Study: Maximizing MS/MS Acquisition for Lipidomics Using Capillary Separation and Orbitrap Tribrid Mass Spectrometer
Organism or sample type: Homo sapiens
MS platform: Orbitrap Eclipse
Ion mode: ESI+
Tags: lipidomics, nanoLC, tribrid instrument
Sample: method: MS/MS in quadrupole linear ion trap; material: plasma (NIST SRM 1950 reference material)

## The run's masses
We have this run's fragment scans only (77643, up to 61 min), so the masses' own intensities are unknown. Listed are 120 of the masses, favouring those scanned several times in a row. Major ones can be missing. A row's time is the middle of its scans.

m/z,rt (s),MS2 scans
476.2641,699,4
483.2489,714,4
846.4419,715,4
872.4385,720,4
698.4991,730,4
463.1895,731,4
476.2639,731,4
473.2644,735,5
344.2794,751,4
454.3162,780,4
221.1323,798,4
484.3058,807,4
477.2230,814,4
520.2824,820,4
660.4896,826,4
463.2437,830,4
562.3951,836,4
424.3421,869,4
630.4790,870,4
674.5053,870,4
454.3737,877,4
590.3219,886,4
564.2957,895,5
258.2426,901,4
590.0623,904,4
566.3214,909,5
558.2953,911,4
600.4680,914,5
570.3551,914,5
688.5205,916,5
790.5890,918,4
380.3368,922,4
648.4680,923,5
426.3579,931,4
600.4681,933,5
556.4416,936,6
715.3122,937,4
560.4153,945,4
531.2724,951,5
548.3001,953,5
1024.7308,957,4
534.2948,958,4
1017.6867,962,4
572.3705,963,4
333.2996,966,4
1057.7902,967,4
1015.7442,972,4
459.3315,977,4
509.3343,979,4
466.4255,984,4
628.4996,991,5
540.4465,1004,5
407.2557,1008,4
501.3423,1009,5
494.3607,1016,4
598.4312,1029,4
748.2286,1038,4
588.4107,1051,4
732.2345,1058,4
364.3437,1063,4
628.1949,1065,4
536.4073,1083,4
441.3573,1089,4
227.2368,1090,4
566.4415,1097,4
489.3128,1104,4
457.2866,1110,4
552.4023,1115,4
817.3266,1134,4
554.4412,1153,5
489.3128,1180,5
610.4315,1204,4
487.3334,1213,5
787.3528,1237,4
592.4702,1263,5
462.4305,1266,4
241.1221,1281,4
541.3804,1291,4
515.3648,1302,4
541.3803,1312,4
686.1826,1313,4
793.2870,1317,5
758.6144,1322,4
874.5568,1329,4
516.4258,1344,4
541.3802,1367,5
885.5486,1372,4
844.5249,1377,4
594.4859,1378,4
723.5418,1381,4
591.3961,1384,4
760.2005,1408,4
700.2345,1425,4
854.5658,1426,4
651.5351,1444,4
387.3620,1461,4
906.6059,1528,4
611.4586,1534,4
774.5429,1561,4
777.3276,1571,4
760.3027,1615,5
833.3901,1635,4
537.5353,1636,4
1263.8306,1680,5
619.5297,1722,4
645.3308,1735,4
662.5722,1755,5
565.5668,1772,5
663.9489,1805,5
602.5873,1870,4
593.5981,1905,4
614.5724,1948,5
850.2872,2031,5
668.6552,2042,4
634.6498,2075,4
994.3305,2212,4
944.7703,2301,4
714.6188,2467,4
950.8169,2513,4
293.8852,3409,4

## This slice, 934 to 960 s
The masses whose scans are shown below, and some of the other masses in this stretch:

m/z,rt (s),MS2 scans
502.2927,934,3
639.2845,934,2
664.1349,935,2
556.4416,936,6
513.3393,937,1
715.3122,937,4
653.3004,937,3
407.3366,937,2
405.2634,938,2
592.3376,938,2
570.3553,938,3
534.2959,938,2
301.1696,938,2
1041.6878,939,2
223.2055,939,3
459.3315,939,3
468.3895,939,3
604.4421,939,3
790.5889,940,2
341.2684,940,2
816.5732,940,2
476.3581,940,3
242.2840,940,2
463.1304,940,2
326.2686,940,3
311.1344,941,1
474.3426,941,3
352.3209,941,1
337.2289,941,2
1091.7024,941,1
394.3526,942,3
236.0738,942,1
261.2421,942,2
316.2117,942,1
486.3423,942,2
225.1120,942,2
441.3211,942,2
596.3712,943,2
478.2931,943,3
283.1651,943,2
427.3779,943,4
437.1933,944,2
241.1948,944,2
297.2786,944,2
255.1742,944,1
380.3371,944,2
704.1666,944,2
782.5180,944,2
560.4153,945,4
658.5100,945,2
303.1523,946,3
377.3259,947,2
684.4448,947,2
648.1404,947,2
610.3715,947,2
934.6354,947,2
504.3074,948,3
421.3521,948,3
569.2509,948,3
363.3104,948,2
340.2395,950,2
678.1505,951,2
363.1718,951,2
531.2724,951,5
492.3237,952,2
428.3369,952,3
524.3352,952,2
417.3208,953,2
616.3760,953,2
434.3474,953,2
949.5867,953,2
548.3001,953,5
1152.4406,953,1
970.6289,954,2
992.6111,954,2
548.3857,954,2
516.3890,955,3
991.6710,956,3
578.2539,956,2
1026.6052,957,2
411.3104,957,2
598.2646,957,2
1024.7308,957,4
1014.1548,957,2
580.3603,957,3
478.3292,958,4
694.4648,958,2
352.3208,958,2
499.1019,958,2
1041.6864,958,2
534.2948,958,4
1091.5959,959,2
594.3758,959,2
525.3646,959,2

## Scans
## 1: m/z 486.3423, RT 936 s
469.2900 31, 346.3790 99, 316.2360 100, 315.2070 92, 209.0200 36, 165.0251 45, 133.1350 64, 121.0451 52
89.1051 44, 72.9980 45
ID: Ion formula probably C26H48NO7+. A better scan would help confirm this. Some main peaks are unassigned, so the spectrum may be mixed.

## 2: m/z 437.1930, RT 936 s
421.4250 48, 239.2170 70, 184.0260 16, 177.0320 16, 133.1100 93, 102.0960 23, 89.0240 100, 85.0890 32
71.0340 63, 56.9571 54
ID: Ion formula probably C24H30NaO6+. A better scan would help confirm this. Some main peaks are unassigned, so the spectrum may be mixed.

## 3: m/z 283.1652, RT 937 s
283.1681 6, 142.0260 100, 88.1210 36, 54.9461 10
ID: Ion formula probably C14H23N2O4+. A better scan would help confirm this. (p = 0.73).
Assigned peaks: 142.0260 C6H6O4+•
Possible structures for C7H11NO2 [2M+H]+ (probability): 1-morpholin-4-ylprop-2-en-1-one, C=CC(=O)N1CCOCC1 (24%) | other (76%)

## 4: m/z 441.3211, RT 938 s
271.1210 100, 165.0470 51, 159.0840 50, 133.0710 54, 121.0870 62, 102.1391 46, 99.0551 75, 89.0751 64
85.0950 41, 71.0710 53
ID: Composition C25H45O6+; not identified further. A better scan would help confirm this. Some main peaks are unassigned, so the spectrum may be mixed.

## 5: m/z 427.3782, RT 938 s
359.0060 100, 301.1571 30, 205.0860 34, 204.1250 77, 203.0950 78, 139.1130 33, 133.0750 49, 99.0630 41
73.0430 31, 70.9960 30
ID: Composition C26H51O4+; not identified further. A better scan would help confirm this. Some main peaks are unassigned, so the spectrum may be mixed.

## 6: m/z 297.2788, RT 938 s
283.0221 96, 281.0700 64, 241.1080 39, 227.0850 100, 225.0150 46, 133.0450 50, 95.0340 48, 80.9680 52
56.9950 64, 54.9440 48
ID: Formula: undetermined. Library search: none.

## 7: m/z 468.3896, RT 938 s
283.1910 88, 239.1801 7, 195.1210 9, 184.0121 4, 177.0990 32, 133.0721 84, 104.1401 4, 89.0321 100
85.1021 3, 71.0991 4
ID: Ion formula probably C24H54NO7+. A better scan would help confirm this. Some main peaks are unassigned, so the spectrum may be mixed.

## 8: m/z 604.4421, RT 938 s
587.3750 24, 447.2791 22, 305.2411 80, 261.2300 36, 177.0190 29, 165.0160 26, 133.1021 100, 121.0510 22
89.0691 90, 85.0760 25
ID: Composition C32H62NO9+; not identified further. A better scan would help confirm this.

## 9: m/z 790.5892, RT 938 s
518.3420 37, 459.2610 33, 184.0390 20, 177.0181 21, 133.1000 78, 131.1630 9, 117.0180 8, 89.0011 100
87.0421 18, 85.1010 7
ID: Formula: undetermined. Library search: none.

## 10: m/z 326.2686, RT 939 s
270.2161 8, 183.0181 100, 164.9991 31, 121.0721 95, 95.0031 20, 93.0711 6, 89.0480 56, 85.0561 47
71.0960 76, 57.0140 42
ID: Composition C19H36NO3+; not identified further. A better scan would help confirm this. Some main peaks are unassigned, so the spectrum may be mixed.

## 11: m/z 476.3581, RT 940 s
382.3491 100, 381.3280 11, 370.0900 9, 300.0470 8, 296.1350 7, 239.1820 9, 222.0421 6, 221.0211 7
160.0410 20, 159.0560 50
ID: Reads as siloxane background ion. A better scan would help confirm this. (p = 0.93)

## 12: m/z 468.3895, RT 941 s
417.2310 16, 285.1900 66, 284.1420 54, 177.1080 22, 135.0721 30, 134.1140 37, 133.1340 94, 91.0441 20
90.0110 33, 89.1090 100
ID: Ion formula probably C24H54NO7+. A better scan would help confirm this. Some main peaks are unassigned, so the spectrum may be mixed.

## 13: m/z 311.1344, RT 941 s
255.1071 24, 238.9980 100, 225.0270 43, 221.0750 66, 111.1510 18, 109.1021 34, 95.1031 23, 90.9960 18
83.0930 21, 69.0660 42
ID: Reads as metal adduct ion. A better scan would help confirm this. (p = 0.85)

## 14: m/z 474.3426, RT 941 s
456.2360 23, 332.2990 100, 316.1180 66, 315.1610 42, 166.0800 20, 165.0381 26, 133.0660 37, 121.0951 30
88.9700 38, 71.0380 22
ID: Composition C25H48NO7+; not identified further. A better scan would help confirm this.

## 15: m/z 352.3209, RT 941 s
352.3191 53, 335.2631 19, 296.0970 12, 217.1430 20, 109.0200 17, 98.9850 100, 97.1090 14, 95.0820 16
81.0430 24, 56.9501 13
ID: Ion formula probably C22H42NO2+. Some main peaks are unassigned, so the spectrum may be mixed.

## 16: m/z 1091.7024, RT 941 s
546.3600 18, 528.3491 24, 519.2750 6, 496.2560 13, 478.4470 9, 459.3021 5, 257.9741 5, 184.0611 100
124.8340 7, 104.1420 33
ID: Probably LPC 20:3, C28H52NO7P, as [2M+H]+. This ion alone may not settle the call. (p = 0.71).
Assigned peaks: 496.2560 C22H44NO7P2+

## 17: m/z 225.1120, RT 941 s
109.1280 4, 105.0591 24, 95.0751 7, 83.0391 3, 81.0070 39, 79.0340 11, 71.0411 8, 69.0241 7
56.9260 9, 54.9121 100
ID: Composition C12H17O4+; not identified further. A better scan would help confirm this. Some main peaks are unassigned, so the spectrum may be mixed.

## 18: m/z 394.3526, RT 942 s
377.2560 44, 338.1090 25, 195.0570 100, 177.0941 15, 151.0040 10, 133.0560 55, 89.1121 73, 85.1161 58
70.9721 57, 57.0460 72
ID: Composition C21H48NO5+; not identified further. A better scan would help confirm this. Some main peaks are unassigned, so the spectrum may be mixed.

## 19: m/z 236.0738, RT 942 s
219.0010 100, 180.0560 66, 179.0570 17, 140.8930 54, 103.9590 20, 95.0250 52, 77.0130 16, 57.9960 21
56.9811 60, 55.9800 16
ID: Formula: undetermined. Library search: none.

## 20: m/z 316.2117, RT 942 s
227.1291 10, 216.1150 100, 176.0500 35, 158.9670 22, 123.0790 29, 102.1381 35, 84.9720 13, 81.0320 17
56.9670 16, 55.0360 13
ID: Ion formula probably C16H30NO5+.

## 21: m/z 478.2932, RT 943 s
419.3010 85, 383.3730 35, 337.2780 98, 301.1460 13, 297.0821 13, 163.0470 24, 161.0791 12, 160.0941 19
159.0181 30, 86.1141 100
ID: Ion formula probably C23H45NO7P+.

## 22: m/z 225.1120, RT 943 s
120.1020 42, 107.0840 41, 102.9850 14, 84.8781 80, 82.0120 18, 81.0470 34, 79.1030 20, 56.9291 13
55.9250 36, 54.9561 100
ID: Composition C12H17O4+; not identified further. A better scan would help confirm this. Some main peaks are unassigned, so the spectrum may be mixed.

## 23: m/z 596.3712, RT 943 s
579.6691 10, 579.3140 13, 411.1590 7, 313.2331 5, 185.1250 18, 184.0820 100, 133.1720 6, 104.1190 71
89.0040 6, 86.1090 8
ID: Composition C32H55NO7P+; not identified further. A better scan would help confirm this. Some main peaks are unassigned, so the spectrum may be mixed.

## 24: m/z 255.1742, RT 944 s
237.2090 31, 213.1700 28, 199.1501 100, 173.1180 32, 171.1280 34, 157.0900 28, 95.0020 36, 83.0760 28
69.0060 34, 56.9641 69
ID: Formula: undetermined. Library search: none.

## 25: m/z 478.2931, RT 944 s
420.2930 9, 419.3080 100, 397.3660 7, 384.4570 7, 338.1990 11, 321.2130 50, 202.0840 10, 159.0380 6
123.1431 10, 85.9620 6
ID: Ion formula probably C23H45NO7P+. Some main peaks are unassigned, so the spectrum may be mixed.

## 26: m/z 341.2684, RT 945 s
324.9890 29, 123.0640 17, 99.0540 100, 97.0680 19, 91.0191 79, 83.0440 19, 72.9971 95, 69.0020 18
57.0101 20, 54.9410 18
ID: Ion formula probably C20H37O4+. A better scan would help confirm this. Some main peaks are unassigned, so the spectrum may be mixed.

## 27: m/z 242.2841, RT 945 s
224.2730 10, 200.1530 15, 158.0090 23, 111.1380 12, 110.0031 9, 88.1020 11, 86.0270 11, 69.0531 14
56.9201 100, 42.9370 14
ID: Ion formula probably C16H36N+.

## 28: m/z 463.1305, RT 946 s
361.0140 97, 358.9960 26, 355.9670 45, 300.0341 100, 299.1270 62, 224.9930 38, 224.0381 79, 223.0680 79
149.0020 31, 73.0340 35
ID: Ion formula probably C23H22F3N2O3S+. A better scan would help confirm this. (p = 0.88).
Assigned peaks: 361.0140 C18H8F3O3S+ | 300.0341 C15H6F2N2O3+•

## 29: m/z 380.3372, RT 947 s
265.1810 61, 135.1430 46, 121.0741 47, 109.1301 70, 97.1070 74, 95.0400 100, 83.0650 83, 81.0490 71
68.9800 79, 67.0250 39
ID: Composition C20H46NO5+; not identified further. A better scan would help confirm this. Some main peaks are unassigned, so the spectrum may be mixed.

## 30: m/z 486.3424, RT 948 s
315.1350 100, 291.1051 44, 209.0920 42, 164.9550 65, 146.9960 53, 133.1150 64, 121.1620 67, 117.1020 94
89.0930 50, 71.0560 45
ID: Ion formula probably C26H48NO7+. Some main peaks are unassigned, so the spectrum may be mixed.

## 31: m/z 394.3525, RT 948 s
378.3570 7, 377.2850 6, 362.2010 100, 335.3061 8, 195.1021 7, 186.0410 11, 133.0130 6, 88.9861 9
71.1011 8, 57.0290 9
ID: Composition C21H48NO5+; not identified further. A better scan would help confirm this. Some main peaks are unassigned, so the spectrum may be mixed.

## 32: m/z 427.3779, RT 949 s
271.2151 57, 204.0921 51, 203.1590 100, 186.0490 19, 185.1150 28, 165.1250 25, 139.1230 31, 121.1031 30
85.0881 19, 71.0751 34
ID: Composition C26H51O4+; not identified further. A better scan would help confirm this. Some main peaks are unassigned, so the spectrum may be mixed.

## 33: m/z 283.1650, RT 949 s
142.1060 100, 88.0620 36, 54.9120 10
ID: Ion formula probably C14H23N2O4+. A better scan would help confirm this. Some main peaks are unassigned, so the spectrum may be mixed.

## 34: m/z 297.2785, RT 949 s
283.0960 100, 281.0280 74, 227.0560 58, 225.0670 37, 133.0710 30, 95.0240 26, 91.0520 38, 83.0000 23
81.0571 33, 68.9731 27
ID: Formula: undetermined. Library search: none.

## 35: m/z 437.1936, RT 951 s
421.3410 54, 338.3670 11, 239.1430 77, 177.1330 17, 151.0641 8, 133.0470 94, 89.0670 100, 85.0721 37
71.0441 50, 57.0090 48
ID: Ion formula probably C24H30NaO6+. A better scan would help confirm this. Some main peaks are unassigned, so the spectrum may be mixed.

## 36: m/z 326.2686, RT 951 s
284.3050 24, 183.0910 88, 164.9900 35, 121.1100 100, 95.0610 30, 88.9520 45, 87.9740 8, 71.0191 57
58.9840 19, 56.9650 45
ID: Composition C19H36NO3+; not identified further. A better scan would help confirm this. Some main peaks are unassigned, so the spectrum may be mixed.

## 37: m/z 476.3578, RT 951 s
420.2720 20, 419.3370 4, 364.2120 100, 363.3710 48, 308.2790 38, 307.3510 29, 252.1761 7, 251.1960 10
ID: Reads as siloxane background ion. A better scan would help confirm this. (p = 0.93)

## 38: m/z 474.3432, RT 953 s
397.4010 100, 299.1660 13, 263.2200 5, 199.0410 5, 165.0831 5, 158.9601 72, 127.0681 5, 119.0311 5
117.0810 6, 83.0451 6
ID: Ion formula probably C25H48NO7+. A better scan would help confirm this. Some main peaks are unassigned, so the spectrum may be mixed.

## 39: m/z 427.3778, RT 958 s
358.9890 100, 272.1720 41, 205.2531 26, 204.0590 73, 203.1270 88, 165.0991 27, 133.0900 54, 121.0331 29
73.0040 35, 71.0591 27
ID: Ion formula probably C26H51O4+. Some main peaks are unassigned, so the spectrum may be mixed.

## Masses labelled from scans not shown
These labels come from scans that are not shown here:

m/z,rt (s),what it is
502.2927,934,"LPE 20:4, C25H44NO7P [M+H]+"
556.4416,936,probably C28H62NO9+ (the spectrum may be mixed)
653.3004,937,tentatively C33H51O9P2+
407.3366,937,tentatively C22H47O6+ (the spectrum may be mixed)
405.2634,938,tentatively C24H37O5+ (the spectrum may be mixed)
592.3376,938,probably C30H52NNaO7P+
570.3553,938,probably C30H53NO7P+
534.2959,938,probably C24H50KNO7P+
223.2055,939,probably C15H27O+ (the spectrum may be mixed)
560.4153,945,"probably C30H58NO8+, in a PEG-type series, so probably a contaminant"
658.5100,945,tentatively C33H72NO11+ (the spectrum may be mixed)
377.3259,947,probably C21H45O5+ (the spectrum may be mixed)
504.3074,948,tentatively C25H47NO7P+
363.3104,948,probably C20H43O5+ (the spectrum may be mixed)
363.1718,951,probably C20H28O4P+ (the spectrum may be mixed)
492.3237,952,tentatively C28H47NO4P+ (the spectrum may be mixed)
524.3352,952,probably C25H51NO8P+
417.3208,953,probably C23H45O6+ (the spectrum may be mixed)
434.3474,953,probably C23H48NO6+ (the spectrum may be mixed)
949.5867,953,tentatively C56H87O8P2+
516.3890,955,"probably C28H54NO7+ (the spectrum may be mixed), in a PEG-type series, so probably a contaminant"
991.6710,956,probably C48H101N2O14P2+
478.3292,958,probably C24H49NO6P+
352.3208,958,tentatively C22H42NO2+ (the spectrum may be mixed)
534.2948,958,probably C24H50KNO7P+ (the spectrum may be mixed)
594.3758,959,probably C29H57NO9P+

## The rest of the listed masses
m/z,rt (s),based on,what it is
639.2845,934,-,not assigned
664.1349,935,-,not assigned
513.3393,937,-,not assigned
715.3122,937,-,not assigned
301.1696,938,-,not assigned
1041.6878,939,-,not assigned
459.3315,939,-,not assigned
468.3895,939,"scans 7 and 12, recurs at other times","tentatively C24H54NO7+ (the spectrum may be mixed) (perhaps background, or a peak's tail)"
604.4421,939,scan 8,"probably C32H62NO9+, in a PEG-type series, so probably a contaminant"
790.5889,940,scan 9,not assigned
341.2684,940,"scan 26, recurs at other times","tentatively C20H37O4+ (the spectrum may be mixed) (perhaps background, or a peak's tail)"
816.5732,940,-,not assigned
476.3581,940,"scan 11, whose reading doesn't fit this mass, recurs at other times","not assigned (perhaps background, or a peak's tail)"
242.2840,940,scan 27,tentatively C16H36N+
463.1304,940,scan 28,tentatively C23H22F3N2O3S+
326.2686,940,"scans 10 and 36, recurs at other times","probably C19H36NO3+ (the spectrum may be mixed) (perhaps background, or a peak's tail)"
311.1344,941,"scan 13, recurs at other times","probably a metal adduct ion (perhaps background, or a peak's tail)"
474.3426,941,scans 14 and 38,probably C25H48NO7+
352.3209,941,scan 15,tentatively C22H42NO2+ (the spectrum may be mixed)
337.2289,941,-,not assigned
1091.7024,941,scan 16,"likely LPC 20:3, C28H52NO7P [2M+H]+"
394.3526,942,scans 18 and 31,probably C21H48NO5+ (the spectrum may be mixed)
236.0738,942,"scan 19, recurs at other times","not assigned (perhaps background, or a peak's tail)"
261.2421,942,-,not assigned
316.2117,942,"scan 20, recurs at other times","tentatively C16H30NO5+ (perhaps background, or a peak's tail)"
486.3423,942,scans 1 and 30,tentatively C26H48NO7+ (the spectrum may be mixed)
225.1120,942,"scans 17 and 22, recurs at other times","probably C12H17O4+ (the spectrum may be mixed) (perhaps background, or a peak's tail)"
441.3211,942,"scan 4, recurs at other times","probably C25H45O6+ (the spectrum may be mixed) (perhaps background, or a peak's tail)"
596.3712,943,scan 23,probably C32H55NO7P+ (the spectrum may be mixed)
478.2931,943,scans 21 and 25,tentatively C23H45NO7P+
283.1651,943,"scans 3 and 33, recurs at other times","tentatively C14H23N2O4+ (perhaps background, or a peak's tail)"
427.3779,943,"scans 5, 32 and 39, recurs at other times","probably C26H51O4+ (the spectrum may be mixed) (perhaps background, or a peak's tail)"
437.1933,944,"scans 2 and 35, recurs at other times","tentatively C24H30NaO6+ (the spectrum may be mixed) (perhaps background, or a peak's tail)"
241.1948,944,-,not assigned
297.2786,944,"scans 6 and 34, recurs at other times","not assigned (perhaps background, or a peak's tail)"
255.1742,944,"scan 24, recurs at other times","not assigned (perhaps background, or a peak's tail)"
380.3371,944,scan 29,probably C20H46NO5+ (the spectrum may be mixed)
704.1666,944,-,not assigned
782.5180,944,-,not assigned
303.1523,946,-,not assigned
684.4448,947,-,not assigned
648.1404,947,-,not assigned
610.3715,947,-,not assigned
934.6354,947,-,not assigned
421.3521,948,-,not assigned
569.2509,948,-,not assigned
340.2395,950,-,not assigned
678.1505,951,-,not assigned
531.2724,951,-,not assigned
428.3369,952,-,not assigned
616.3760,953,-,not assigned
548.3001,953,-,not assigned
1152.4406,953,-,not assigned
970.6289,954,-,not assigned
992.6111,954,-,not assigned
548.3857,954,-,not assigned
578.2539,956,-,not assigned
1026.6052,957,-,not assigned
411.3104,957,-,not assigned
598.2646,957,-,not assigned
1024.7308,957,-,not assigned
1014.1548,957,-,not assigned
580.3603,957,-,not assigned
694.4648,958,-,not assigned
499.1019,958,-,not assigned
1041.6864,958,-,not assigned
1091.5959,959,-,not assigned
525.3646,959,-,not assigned